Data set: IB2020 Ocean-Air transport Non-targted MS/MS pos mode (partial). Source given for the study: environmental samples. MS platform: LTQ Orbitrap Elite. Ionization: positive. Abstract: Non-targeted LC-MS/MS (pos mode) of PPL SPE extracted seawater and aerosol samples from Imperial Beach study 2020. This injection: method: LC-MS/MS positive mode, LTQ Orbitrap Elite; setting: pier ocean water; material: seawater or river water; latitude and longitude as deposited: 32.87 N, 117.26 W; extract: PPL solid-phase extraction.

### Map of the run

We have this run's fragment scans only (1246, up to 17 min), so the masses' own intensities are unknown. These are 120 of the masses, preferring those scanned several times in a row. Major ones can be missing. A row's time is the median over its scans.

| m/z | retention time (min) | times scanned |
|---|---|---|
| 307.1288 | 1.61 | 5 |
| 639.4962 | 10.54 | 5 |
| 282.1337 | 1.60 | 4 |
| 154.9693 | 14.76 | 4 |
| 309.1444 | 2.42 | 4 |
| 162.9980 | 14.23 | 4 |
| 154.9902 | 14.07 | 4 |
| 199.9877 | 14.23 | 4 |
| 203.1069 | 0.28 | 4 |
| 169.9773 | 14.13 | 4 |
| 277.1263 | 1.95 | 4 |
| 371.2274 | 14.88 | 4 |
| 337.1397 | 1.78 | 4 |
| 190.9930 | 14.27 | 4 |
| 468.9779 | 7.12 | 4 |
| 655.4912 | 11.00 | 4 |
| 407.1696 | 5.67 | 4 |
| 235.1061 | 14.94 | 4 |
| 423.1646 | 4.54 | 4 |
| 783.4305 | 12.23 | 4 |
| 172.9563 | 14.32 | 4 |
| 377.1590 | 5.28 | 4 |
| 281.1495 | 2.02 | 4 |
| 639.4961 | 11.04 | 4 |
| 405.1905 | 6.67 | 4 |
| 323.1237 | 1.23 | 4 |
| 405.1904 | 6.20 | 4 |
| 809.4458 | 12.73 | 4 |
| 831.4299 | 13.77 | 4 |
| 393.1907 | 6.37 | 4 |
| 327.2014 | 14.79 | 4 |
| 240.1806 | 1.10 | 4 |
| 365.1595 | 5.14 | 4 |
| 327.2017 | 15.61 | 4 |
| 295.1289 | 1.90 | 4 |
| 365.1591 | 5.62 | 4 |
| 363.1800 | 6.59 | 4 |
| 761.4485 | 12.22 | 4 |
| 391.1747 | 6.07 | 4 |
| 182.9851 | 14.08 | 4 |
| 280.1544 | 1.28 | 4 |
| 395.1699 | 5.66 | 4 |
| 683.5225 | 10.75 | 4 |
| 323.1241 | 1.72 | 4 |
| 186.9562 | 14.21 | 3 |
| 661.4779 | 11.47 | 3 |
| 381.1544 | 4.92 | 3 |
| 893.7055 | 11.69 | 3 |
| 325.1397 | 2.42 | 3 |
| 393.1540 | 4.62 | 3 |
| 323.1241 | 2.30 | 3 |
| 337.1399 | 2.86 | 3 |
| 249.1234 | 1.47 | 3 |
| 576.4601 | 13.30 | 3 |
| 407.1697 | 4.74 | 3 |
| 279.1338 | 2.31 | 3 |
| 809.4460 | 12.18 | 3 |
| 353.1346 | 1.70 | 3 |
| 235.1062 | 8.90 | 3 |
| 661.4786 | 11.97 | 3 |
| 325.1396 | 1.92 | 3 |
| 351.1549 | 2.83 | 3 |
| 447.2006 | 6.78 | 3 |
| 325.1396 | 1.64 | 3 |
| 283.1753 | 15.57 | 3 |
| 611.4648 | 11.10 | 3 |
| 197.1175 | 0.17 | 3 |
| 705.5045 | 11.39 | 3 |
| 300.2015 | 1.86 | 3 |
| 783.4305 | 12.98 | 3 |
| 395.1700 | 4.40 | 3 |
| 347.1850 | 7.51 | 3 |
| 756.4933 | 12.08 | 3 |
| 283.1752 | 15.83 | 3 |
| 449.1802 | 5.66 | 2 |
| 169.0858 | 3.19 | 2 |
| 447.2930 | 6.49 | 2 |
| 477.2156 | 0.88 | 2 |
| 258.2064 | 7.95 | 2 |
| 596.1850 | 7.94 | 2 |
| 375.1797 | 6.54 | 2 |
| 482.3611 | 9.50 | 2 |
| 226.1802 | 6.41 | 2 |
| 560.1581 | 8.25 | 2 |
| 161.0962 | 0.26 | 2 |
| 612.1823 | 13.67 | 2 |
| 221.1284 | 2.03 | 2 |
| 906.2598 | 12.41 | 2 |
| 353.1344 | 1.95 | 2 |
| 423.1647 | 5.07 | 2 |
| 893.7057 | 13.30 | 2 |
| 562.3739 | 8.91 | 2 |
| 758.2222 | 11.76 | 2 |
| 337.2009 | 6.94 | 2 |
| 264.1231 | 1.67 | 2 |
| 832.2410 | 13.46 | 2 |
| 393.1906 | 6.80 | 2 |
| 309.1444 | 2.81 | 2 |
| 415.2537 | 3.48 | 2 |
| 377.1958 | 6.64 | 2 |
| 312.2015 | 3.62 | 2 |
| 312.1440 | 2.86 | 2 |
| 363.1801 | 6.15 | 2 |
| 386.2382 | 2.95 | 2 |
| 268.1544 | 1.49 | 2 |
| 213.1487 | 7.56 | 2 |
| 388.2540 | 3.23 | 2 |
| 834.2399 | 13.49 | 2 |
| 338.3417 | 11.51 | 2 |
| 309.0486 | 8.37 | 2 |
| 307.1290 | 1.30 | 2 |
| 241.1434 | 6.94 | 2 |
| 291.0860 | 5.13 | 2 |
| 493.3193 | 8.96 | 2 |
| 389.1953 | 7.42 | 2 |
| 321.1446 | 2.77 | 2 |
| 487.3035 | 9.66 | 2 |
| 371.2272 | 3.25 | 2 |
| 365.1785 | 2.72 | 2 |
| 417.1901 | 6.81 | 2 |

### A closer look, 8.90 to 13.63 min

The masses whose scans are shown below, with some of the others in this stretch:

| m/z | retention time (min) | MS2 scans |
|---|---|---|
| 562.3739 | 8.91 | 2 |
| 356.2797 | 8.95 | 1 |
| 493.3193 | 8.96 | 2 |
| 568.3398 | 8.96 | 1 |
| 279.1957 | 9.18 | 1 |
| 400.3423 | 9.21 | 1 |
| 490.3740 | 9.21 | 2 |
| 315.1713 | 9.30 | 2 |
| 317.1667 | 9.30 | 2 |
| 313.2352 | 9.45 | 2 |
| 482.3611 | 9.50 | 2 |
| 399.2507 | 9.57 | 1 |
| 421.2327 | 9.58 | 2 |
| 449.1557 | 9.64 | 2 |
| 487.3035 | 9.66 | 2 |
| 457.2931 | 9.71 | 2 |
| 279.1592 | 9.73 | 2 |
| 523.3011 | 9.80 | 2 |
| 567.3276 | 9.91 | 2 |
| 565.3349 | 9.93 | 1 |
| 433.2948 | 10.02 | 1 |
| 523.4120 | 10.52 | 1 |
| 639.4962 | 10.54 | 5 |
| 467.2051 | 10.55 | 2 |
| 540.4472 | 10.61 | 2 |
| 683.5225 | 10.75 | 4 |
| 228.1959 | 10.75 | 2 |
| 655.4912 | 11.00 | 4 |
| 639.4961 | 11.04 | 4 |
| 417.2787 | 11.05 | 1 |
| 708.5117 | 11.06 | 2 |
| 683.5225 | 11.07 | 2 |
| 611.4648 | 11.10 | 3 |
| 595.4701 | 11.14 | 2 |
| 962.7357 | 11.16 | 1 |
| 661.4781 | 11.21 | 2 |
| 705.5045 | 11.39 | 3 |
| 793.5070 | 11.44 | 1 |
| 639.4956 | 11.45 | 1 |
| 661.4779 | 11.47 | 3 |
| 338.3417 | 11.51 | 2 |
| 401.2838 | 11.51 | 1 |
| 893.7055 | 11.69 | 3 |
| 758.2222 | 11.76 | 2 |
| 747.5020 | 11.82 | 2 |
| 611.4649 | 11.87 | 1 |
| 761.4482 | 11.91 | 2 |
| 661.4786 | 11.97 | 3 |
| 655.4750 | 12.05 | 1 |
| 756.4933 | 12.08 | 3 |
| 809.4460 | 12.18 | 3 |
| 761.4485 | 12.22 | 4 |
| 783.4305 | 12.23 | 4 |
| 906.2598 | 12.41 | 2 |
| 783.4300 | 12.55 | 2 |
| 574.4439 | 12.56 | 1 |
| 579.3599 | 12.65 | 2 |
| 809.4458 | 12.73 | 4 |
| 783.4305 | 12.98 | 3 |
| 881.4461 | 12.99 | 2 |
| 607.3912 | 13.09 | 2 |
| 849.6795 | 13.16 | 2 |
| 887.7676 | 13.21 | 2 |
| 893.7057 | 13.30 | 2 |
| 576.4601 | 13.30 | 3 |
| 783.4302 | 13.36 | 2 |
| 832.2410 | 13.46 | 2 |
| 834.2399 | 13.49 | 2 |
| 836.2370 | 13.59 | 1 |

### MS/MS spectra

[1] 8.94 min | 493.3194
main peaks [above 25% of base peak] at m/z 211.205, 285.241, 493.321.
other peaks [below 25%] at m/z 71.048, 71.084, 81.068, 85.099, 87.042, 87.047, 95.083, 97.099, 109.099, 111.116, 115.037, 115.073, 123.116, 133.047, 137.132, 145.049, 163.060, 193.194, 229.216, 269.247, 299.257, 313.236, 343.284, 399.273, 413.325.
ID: By mass alone: 163.060 C6H11O5+, 145.049 C6H9O4+, 137.132 C10H17+, 123.116 C9H15+, 111.116 C8H15+. Candidate ion formulas, none certain: C25H49O7S+, score 0.15.

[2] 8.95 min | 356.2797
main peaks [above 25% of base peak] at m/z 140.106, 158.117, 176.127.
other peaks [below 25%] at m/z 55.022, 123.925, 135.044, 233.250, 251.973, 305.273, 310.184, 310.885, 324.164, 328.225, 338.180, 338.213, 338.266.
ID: Composition C20H38NO4+; not identified further. This scan alone may not settle the call.
Annotated peaks:
  m/z 135.044 C8H7O2+
  m/z 140.106 C8H14NO+
  m/z 158.117 C8H16NO2+
  m/z 176.127 C8H18NO3+

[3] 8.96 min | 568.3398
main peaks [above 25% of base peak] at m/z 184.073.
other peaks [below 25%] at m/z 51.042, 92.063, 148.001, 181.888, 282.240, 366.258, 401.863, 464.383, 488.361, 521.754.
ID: A weak lead: LPC 22:6, C30H50NO7P, [M+H]+.
Annotated peaks:
  m/z 184.073 C5H15NO4P+

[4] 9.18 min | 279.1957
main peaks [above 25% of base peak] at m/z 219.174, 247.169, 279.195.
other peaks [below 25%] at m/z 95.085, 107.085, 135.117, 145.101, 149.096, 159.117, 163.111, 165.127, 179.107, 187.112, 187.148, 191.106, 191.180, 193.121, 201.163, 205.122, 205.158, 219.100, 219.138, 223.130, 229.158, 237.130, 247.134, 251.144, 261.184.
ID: Level 3: related to the [M+H]+ ion of Methyl jasmonate, CCC=CCC1C(=O)CCC1CC(=O)OC, with +C4H6 (+54.0470 Da). Ion C17H27O3+, neutral C17H26O3. The scaffold is a hypothesis.
Annotated peaks:
  m/z 95.085 C7H11+
  m/z 107.085 C8H11+
  m/z 135.117 C10H15+
  m/z 145.101 C11H13+
  m/z 149.096 C10H13O+
  m/z 159.117 C12H15+
  m/z 163.111 C11H15O+
  m/z 165.127 C11H17O+
  m/z 187.148 C14H19+ (C3H8O3 lost)
  m/z 191.106 C12H15O2+ (C5H12O lost)
  m/z 193.121 C12H17O2+ (C5H10O lost)
  m/z 201.163 C15H21+ (C2H6O3 lost)
  m/z 205.122 C13H17O2+ (C4H10O lost)
  m/z 205.158 C14H21O+ (C3H6O2 lost)
  m/z 219.138 C14H19O2+ (C3H8O lost)
  m/z 219.174 C15H23O+ (C2H4O2 lost)
  m/z 229.158 C16H21O+
  m/z 247.169 C16H23O2+ (CH4O lost)
  m/z 261.184 C17H25O2+ (H2O lost)
  m/z 279.195 precursor

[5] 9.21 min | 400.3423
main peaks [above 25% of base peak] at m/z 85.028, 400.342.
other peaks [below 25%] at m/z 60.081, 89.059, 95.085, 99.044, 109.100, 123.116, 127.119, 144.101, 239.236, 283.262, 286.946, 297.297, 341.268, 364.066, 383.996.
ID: Fragments are those of a acylcarnitine. Mass fits CAR 16:0, C23H45NO4, as [M+H]+.
Annotated peaks:
  m/z 60.081 C3H10N+
  m/z 85.028 C4H5O2+
  m/z 99.044 C5H7O2+
  m/z 144.101 C7H14NO2+
  m/z 239.236 C16H31O+
  m/z 283.262 C18H35O2+
  m/z 341.268 C20H37O4+ (C3H9N lost)
  m/z 400.342 precursor

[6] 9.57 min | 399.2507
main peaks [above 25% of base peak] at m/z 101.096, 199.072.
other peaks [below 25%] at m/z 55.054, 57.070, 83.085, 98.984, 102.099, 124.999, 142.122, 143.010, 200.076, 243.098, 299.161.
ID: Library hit: Tri(butoxyethyl)phosphate; C18H39O7P; [M+H]+; CCCCOCCOP(=O)(OCCOCCCC)OCCOCCCC. (Organic phosphoric acids and derivatives).
Annotated peaks:
  m/z 57.070 C4H9+
  m/z 83.085 C6H11+
  m/z 98.984 H4O4P+
  m/z 101.096 C6H13O+
  m/z 124.999 C2H6O4P+
  m/z 143.010 C2H8O5P+
  m/z 199.072 C6H16O5P+
  m/z 243.098 C8H20O6P+
  m/z 299.161 C12H28O6P+

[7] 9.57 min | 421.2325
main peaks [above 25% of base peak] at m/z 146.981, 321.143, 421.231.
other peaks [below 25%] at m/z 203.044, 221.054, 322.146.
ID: Elutes with scan 6, and the two masses fit one molecule, C18H39O7P, as [M+H]+ there and [M+Na]+ here. So this ion is probably C18H39NaO7P+.
Annotated peaks:
  m/z 146.981 C2H5NaO4P+
  m/z 203.044 C6H13NaO4P+
  m/z 221.054 C6H15NaO5P+
  m/z 321.143 C12H27NaO6P+
  m/z 421.231 precursor

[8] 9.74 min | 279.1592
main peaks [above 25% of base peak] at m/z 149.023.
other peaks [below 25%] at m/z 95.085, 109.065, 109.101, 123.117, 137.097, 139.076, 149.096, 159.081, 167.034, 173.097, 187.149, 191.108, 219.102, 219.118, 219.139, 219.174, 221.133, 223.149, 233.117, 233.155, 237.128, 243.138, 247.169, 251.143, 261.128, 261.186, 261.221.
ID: C16H23O4+; most likely C16H22O4 as [M+H]+. No structure assigned. Likely class: Benzene and substituted derivatives.
Annotated peaks:
  m/z 95.085 C7H11+
  m/z 109.101 C8H13+
  m/z 123.117 C9H15+
  m/z 149.023 C8H5O3+
Candidates for C16H22O4 [M+H]+, with the chance of each:
  0.23 Octyl hydrogen phthalate, CCCCCCCCOC(=O)c1ccccc1C(=O)O
  0.11 Dibutyl phthalate, CCCCOC(=O)c1ccccc1C(=O)OCCCC
  0.06 Diisobutyl phthalate, CC(C)COC(=O)c1ccccc1C(=O)OCC(C)C
  0.05 1-O-butyl 2-O-tert-butyl benzene-1,2-dicarboxylate, CCCCOC(=O)c1ccccc1C(=O)OC(C)(C)C
  0.55 other

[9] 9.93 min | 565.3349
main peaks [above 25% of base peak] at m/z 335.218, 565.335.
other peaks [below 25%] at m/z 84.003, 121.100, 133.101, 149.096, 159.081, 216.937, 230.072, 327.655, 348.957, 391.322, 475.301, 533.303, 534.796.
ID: C29H50NaO9+; most likely C29H50O9 as [M+Na]+. No structure assigned.
Annotated peaks:
  m/z 121.100 C9H13+
  m/z 133.101 C10H13+
  m/z 149.096 C10H13O+
  m/z 335.218 C18H32NaO4+
  m/z 475.301 C26H44NaO6+ (C3H6O3 lost)
  m/z 565.335 precursor

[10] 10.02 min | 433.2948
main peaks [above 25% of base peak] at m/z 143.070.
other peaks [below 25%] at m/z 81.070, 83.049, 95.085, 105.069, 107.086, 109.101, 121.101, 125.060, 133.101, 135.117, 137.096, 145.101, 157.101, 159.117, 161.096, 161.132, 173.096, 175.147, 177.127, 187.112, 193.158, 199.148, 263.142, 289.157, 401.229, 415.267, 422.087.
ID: Composition C26H41O5+; not identified further.
Annotated peaks:
  m/z 81.070 C6H9+
  m/z 83.049 C5H7O+
  m/z 95.085 C7H11+
  m/z 105.069 C8H9+
  m/z 107.086 C8H11+
  m/z 109.101 C8H13+
  m/z 121.101 C9H13+
  m/z 125.060 C7H9O2+
  m/z 133.101 C10H13+
  m/z 135.117 C10H15+
  m/z 137.096 C9H13O+
  m/z 143.070 C7H11O3+
  m/z 145.101 C11H13+
  m/z 157.101 C12H13+
  m/z 159.117 C12H15+
  m/z 161.096 C11H13O+
  m/z 161.132 C12H17+
  m/z 173.096 C12H13O+
  m/z 175.147 C13H19+
  m/z 177.127 C12H17O+
  m/z 193.158 C13H21O+

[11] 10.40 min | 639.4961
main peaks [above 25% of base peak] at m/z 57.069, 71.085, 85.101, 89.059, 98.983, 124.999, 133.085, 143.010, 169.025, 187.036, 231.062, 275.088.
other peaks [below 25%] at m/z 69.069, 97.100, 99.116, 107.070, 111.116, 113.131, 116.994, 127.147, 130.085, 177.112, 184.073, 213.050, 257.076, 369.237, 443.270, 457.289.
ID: C34H72O8P+; most likely C34H71O8P as [M+H]+. No structure assigned. Likely class: Organic phosphoric acids and derivatives.
Annotated peaks:
  m/z 57.069 C4H9+
  m/z 69.069 C5H9+
  m/z 71.085 C5H11+
  m/z 85.101 C6H13+
  m/z 97.100 C7H13+
  m/z 98.983 H4O4P+
  m/z 99.116 C7H15+
  m/z 107.070 C4H11O3+
  m/z 111.116 C8H15+
  m/z 113.131 C8H17+
  m/z 124.999 C2H6O4P+
  m/z 127.147 C9H19+
  m/z 143.010 C2H8O5P+
  m/z 169.025 C4H10O5P+
  m/z 187.036 C4H12O6P+
  m/z 231.062 C6H16O7P+
  m/z 275.088 C8H20O8P+
  m/z 457.289 C21H46O8P+

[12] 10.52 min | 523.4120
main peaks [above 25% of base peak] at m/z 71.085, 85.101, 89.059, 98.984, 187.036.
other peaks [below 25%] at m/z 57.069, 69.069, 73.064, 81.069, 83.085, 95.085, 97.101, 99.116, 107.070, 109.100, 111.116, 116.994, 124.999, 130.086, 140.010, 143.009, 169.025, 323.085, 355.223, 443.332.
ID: [M+H]+ of C28H59O6P; a weak lead is bis(2-octoxyethyl) octyl phosphate, CCCCCCCCOCCOP(=O)(OCCCCCCCC)OCCOCCCCCCCC or something close to it. Likely class: Organic phosphoric acids and derivatives.
Annotated peaks:
  m/z 57.069 C4H9+
  m/z 71.085 C5H11+
  m/z 85.101 C6H13+
  m/z 95.085 C7H11+
  m/z 97.101 C7H13+
  m/z 98.984 H4O4P+
  m/z 107.070 C4H11O3+
  m/z 124.999 C2H6O4P+
  m/z 169.025 C4H10O5P+
  m/z 187.036 C4H12O6P+
  m/z 355.223 C16H36O6P+

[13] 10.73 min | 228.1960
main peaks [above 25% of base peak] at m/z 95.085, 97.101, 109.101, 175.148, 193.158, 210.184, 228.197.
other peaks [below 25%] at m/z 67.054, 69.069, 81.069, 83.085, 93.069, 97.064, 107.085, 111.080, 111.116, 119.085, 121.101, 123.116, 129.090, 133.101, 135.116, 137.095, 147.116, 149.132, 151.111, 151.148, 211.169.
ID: Composition C13H26NO2+; not identified further. Likely class: Fatty Acyls.
Annotated peaks:
  m/z 67.054 C5H7+
  m/z 69.069 C5H9+
  m/z 81.069 C6H9+
  m/z 83.085 C6H11+
  m/z 93.069 C7H9+
  m/z 95.085 C7H11+
  m/z 97.064 C6H9O+
  m/z 97.101 C7H13+
  m/z 107.085 C8H11+
  m/z 109.101 C8H13+
  m/z 111.080 C7H11O+
  m/z 111.116 C8H15+
  m/z 119.085 C9H11+
  m/z 121.101 C9H13+
  m/z 123.116 C9H15+
  m/z 129.090 C7H13O2+ (C6H13N lost)
  m/z 133.101 C10H13+
  m/z 135.116 C10H15+
  m/z 147.116 C11H15+
  m/z 149.132 C11H17+
  m/z 151.111 C10H15O+
  m/z 151.148 C11H19+ (C2H7NO2 lost)
  m/z 175.148 C13H19+ (2 H2O + NH3 lost)
  m/z 193.158 C13H21O+ (H2O + NH3 lost)
  m/z 210.184 C13H24NO+ (H2O lost)
  m/z 211.169 C13H23O2+ (NH3 lost)
  m/z 228.197 precursor

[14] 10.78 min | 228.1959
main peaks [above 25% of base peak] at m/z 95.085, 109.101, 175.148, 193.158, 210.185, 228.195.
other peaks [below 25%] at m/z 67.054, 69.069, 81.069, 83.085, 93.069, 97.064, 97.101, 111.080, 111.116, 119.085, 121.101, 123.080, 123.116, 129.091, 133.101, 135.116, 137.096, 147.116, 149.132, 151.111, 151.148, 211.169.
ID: Composition C13H26NO2+; not identified further. Likely class: Fatty Acyls.
Annotated peaks:
  m/z 67.054 C5H7+
  m/z 69.069 C5H9+
  m/z 81.069 C6H9+
  m/z 83.085 C6H11+
  m/z 93.069 C7H9+
  m/z 95.085 C7H11+
  m/z 97.064 C6H9O+
  m/z 97.101 C7H13+
  m/z 109.101 C8H13+
  m/z 111.080 C7H11O+
  m/z 111.116 C8H15+
  m/z 119.085 C9H11+
  m/z 121.101 C9H13+
  m/z 123.080 C8H11O+
  m/z 123.116 C9H15+
  m/z 129.091 C7H13O2+ (C6H13N lost)
  m/z 133.101 C10H13+
  m/z 135.116 C10H15+
  m/z 147.116 C11H15+
  m/z 149.132 C11H17+
  m/z 151.111 C10H15O+
  m/z 151.148 C11H19+ (C2H7NO2 lost)
  m/z 175.148 C13H19+ (2 H2O + NH3 lost)
  m/z 193.158 C13H21O+ (H2O + NH3 lost)
  m/z 210.185 C13H24NO+ (H2O lost)
  m/z 211.169 C13H23O2+ (NH3 lost)
  m/z 228.195 precursor

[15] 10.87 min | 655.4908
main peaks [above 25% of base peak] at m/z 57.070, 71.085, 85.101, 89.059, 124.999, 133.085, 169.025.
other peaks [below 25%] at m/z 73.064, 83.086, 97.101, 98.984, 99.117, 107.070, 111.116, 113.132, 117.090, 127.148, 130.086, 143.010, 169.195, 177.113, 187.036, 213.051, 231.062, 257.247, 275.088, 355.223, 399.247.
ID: Best ion formula, uncertain: C34H72O9P+.
Annotated peaks:
  m/z 57.070 C4H9+
  m/z 71.085 C5H11+
  m/z 73.064 C4H9O+
  m/z 85.101 C6H13+
  m/z 97.101 C7H13+
  m/z 98.984 H4O4P+
  m/z 99.117 C7H15+
  m/z 107.070 C4H11O3+
  m/z 111.116 C8H15+
  m/z 113.132 C8H17+
  m/z 117.090 C6H13O2+
  m/z 124.999 C2H6O4P+
  m/z 143.010 C2H8O5P+
  m/z 169.025 C4H10O5P+
  m/z 187.036 C4H12O6P+
  m/z 213.051 C6H14O6P+
  m/z 231.062 C6H16O7P+
  m/z 257.247 C16H33O2+
  m/z 275.088 C8H20O8P+
  m/z 355.223 C16H36O6P+

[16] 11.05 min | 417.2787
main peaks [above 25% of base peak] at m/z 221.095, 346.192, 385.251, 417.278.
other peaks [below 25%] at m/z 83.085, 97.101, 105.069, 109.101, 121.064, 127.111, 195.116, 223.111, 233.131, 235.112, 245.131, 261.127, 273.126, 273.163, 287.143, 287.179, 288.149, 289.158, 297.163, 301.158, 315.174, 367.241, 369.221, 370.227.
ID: The ion is best explained as C29H37O2+.
Annotated peaks:
  m/z 97.101 C7H13+
  m/z 121.064 C8H9O+
  m/z 221.095 C16H13O+
  m/z 235.112 C17H15O+
  m/z 261.127 C19H17O+
  m/z 287.179 C22H23+
  m/z 301.158 C22H21O+
  m/z 315.174 C23H23O+
  m/z 346.192 C24H26O2+•
  m/z 367.241 C28H31+
  m/z 369.221 C27H29O+
  m/z 385.251 C28H33O+ (CH4O lost)
  m/z 417.278 precursor

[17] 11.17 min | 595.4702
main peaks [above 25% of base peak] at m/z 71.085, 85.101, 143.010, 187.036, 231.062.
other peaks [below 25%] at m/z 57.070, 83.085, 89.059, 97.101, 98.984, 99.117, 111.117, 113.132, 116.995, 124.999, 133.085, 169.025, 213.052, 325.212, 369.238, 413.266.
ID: By mass alone: 133.085 C6H13O3+, 89.059 C4H9O2+, 85.101 C6H13+, 71.085 C5H11+, 57.070 C4H9+. Often a marker: 133.085 (polyethylene glycol unit), 89.059 (polyethylene glycol unit); isomers are possible. Candidate ion formulas, none certain: C32H68O7P+, score 0.47.

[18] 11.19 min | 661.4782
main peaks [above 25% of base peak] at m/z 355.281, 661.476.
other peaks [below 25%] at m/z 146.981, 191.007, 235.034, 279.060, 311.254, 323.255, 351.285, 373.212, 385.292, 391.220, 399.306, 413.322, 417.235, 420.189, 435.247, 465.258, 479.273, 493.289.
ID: C34H71NaO8P+; most likely C34H71O8P as [M+Na]+. No structure assigned. Another ion of the same compound would help confirm this.
Annotated peaks:
  m/z 146.981 C2H5NaO4P+
  m/z 191.007 C4H9NaO5P+
  m/z 235.034 C6H13NaO6P+
  m/z 279.060 C8H17NaO7P+
  m/z 311.254 C17H36NaO3+
  m/z 355.281 C19H40NaO4+
  m/z 385.292 C20H42NaO5+
  m/z 391.220 C17H37NaO6P+
  m/z 399.306 C21H44NaO5+
  m/z 413.322 C22H46NaO5+
  m/z 417.235 C19H39NaO6P+
  m/z 435.247 C19H41NaO7P+
  m/z 465.258 C20H43NaO8P+
  m/z 479.273 C21H45NaO8P+
  m/z 493.289 C22H47NaO8P+
  m/z 661.476 precursor

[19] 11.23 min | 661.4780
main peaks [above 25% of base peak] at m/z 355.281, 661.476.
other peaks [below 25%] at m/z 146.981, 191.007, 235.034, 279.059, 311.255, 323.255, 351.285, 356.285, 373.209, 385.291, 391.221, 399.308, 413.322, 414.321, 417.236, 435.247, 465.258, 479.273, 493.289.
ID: C34H71NaO8P+; most likely C34H71O8P as [M+Na]+. No structure assigned. Another ion of the same compound would help confirm this.
Annotated peaks:
  m/z 146.981 C2H5NaO4P+
  m/z 191.007 C4H9NaO5P+
  m/z 235.034 C6H13NaO6P+
  m/z 279.059 C8H17NaO7P+
  m/z 311.255 C17H36NaO3+
  m/z 355.281 C19H40NaO4+
  m/z 385.291 C20H42NaO5+
  m/z 391.221 C17H37NaO6P+
  m/z 399.308 C23H43O5+
  m/z 413.322 C22H46NaO5+
  m/z 417.236 C19H39NaO6P+
  m/z 435.247 C19H41NaO7P+
  m/z 465.258 C20H43NaO8P+
  m/z 479.273 C21H45NaO8P+
  m/z 493.289 C22H47NaO8P+
  m/z 661.476 precursor

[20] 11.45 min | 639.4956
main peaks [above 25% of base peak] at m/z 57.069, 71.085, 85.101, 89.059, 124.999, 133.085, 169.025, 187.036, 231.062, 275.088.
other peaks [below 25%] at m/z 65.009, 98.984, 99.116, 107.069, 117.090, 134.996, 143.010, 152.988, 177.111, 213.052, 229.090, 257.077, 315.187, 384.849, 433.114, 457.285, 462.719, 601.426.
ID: C34H72O8P+; most likely C34H71O8P as [M+H]+. No structure assigned. Likely class: Organic phosphoric acids and derivatives.
Annotated peaks:
  m/z 57.069 C4H9+
  m/z 71.085 C5H11+
  m/z 85.101 C6H13+
  m/z 98.984 H4O4P+
  m/z 99.116 C7H15+
  m/z 107.069 C4H11O3+
  m/z 117.090 C6H13O2+
  m/z 124.999 C2H6O4P+
  m/z 143.010 C2H8O5P+
  m/z 169.025 C4H10O5P+
  m/z 187.036 C4H12O6P+
  m/z 213.052 C6H14O6P+
  m/z 231.062 C6H16O7P+
  m/z 257.077 C8H18O7P+
  m/z 275.088 C8H20O8P+

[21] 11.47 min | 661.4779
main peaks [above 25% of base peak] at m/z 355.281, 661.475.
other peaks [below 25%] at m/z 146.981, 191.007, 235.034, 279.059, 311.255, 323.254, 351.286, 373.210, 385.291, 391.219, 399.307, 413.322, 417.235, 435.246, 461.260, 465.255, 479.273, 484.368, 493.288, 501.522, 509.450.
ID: Appears at about the same time as scan 20, and together they fit one molecule, C34H71O8P, as [M+H]+ there and [M+Na]+ here. The ion is then C34H71NaO8P+.
Annotated peaks:
  m/z 146.981 C2H5NaO4P+
  m/z 191.007 C4H9NaO5P+
  m/z 235.034 C6H13NaO6P+
  m/z 279.059 C8H17NaO7P+
  m/z 311.255 C17H36NaO3+
  m/z 323.254 C18H36NaO3+
  m/z 355.281 C19H40NaO4+
  m/z 373.210 C17H35NaO5P+
  m/z 385.291 C20H42NaO5+
  m/z 399.307 C21H44NaO5+
  m/z 413.322 C22H46NaO5+
  m/z 435.246 C19H41NaO7P+
  m/z 479.273 C21H45NaO8P+
  m/z 493.288 C22H47NaO8P+
  m/z 661.475 precursor

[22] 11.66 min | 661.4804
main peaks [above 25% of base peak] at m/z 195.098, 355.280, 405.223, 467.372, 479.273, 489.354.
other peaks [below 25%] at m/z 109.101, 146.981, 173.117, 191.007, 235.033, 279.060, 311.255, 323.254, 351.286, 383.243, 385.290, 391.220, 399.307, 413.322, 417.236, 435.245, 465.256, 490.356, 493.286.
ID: This mass peaks at the same time as that of scan 20, and together they fit one molecule, C34H71O8P, as [M+H]+ there and [M+Na]+ here. Without that clue: By mass alone: 173.117 C9H17O3+, 109.101 C8H13+.

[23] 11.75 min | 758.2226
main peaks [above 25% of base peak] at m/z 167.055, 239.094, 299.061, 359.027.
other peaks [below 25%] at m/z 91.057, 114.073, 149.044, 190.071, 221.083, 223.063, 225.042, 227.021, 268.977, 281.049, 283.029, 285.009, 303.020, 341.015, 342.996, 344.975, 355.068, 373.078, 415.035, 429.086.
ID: Likely siloxane background ion.

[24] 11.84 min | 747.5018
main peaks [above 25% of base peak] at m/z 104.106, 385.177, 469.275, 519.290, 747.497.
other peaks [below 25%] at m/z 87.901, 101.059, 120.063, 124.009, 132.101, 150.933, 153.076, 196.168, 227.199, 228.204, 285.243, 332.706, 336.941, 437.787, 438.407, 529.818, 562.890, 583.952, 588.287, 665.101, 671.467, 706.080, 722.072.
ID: By mass alone: 153.076 C6H9N4O+, 132.101 C6H14NO2+, 104.106 C5H14NO+, 101.059 C5H9O2+. Often a marker: 104.106 (choline); isomers are possible.

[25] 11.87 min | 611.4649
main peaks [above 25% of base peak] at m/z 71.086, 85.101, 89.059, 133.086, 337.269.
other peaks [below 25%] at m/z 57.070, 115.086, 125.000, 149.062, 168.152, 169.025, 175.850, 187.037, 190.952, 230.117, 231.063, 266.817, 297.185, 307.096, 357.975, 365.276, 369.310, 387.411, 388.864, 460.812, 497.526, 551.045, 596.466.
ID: By mass alone: 115.086 C5H11N2O+, 89.059 C4H9O2+, 85.101 C6H13+, 71.086 C5H11+. Often a marker: 89.059 (polyethylene glycol unit); isomers are possible.

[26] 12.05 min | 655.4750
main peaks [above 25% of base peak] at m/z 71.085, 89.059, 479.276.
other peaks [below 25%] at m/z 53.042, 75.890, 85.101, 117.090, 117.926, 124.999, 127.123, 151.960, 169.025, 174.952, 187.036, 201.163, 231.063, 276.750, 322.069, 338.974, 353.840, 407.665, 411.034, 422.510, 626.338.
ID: By mass alone: 117.090 C6H13O2+, 89.059 C4H9O2+, 85.101 C6H13+, 71.085 C5H11+. Often a marker: 89.059 (polyethylene glycol unit); isomers are possible.

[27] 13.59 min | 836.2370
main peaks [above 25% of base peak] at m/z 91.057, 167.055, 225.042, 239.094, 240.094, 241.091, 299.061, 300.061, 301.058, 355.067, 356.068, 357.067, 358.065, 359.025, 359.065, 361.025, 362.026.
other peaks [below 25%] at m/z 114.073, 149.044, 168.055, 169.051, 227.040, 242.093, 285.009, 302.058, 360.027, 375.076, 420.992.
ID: By mass alone: 168.055 C10H6N3+, 149.044 C5H9O5+.

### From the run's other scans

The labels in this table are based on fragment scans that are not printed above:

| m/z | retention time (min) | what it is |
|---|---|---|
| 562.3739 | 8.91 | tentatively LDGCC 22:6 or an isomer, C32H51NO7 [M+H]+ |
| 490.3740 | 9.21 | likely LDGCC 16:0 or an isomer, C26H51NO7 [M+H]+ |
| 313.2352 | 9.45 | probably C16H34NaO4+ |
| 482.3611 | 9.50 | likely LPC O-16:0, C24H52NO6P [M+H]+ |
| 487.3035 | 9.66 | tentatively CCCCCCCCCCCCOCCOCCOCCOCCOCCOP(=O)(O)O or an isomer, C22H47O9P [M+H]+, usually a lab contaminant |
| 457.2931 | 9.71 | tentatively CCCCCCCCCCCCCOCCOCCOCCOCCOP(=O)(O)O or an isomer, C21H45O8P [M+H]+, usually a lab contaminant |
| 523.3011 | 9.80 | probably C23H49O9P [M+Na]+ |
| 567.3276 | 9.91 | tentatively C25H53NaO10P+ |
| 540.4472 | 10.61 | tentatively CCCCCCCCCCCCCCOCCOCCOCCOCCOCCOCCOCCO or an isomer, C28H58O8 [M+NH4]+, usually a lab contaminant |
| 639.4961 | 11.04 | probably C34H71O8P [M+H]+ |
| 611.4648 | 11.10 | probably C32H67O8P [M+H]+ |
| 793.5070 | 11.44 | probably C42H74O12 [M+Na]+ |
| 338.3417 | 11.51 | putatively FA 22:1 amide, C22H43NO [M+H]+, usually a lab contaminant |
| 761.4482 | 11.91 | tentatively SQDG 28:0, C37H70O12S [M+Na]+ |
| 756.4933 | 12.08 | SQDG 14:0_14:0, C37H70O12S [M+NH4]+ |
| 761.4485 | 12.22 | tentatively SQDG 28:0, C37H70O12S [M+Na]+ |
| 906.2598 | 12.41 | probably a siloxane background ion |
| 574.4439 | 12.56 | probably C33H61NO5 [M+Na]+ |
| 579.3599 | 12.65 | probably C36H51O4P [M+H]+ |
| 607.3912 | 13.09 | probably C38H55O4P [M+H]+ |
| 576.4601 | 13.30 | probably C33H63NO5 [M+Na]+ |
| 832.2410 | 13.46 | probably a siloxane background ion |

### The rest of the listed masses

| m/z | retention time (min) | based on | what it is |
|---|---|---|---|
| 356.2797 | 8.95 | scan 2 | probably C20H38NO4+ |
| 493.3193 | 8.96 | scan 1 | no label |
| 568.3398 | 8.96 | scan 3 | tentatively LPC 22:6, C30H50NO7P [M+H]+ |
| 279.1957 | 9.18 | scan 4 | probably C17H26O3 [M+H]+ |
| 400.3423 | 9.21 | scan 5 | CAR 16:0, C23H45NO4 [M+H]+ |
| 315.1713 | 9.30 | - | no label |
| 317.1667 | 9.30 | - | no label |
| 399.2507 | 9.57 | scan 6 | putatively Tri(butoxyethyl)phosphate, C18H39O7P [M+H]+, usually a lab contaminant |
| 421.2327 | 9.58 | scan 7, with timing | probably [M+Na]+ of the molecule that gives 399.2507 (putatively Tri(butoxyethyl)phosphate), usually a lab contaminant |
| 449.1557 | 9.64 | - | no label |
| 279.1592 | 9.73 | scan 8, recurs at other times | probably C16H22O4 [M+H]+ (perhaps background, or a peak's tail) |
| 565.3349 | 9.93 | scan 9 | probably C29H50O9 [M+Na]+ |
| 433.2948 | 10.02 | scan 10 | C26H41O5+ |
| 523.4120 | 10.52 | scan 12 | tentatively bis(2-octoxyethyl) octyl phosphate or an isomer, C28H59O6P [M+H]+ |
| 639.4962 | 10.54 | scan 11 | probably C34H71O8P [M+H]+ |
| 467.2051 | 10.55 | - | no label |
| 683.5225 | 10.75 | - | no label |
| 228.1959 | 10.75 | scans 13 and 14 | C13H26NO2+ |
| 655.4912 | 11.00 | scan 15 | tentatively C34H72O9P+ |
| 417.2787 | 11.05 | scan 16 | C29H37O2+ |
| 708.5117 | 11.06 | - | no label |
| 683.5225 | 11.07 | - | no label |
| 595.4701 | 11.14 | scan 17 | no label |
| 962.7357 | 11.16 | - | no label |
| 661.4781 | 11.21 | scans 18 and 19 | probably C34H71O8P [M+Na]+ |
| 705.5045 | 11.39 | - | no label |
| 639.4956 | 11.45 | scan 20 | probably C34H71O8P [M+H]+ |
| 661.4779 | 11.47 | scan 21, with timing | probably [M+Na]+ of the molecule that gives 639.4956 (C34H71O8P) |
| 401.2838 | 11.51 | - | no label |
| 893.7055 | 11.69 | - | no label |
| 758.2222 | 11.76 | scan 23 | probably a siloxane background ion |
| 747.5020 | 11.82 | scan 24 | no label |
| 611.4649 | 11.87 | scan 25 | no label |
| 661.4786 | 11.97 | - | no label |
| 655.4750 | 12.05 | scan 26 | no label |
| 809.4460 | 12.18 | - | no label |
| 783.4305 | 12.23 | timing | probably [M+2Na-H]+ of the molecule that gives 761.4485 (tentatively SQDG 28:0) |
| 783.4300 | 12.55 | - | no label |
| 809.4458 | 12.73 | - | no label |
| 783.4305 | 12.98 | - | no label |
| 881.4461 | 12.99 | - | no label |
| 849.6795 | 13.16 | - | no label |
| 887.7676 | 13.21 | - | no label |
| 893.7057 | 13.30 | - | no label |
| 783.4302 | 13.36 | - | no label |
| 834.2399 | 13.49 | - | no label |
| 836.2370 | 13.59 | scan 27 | no label |

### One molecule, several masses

- At 9.57 min, 2 masses probably come from one molecule, putatively Tri(butoxyethyl)phosphate (C18H39O7P), usually a lab contaminant: 399.2507 [M+H]+ and 421.2327 [M+Na]+.
- At 11.45 min, 2 masses probably come from one molecule, C34H71O8P: 639.4956 [M+H]+ and 661.4779 [M+Na]+.
- At 12.22 min, 2 masses probably come from one molecule, tentatively SQDG 28:0 (C37H70O12S): 761.4485 [M+Na]+ and 783.4305 [M+2Na-H]+.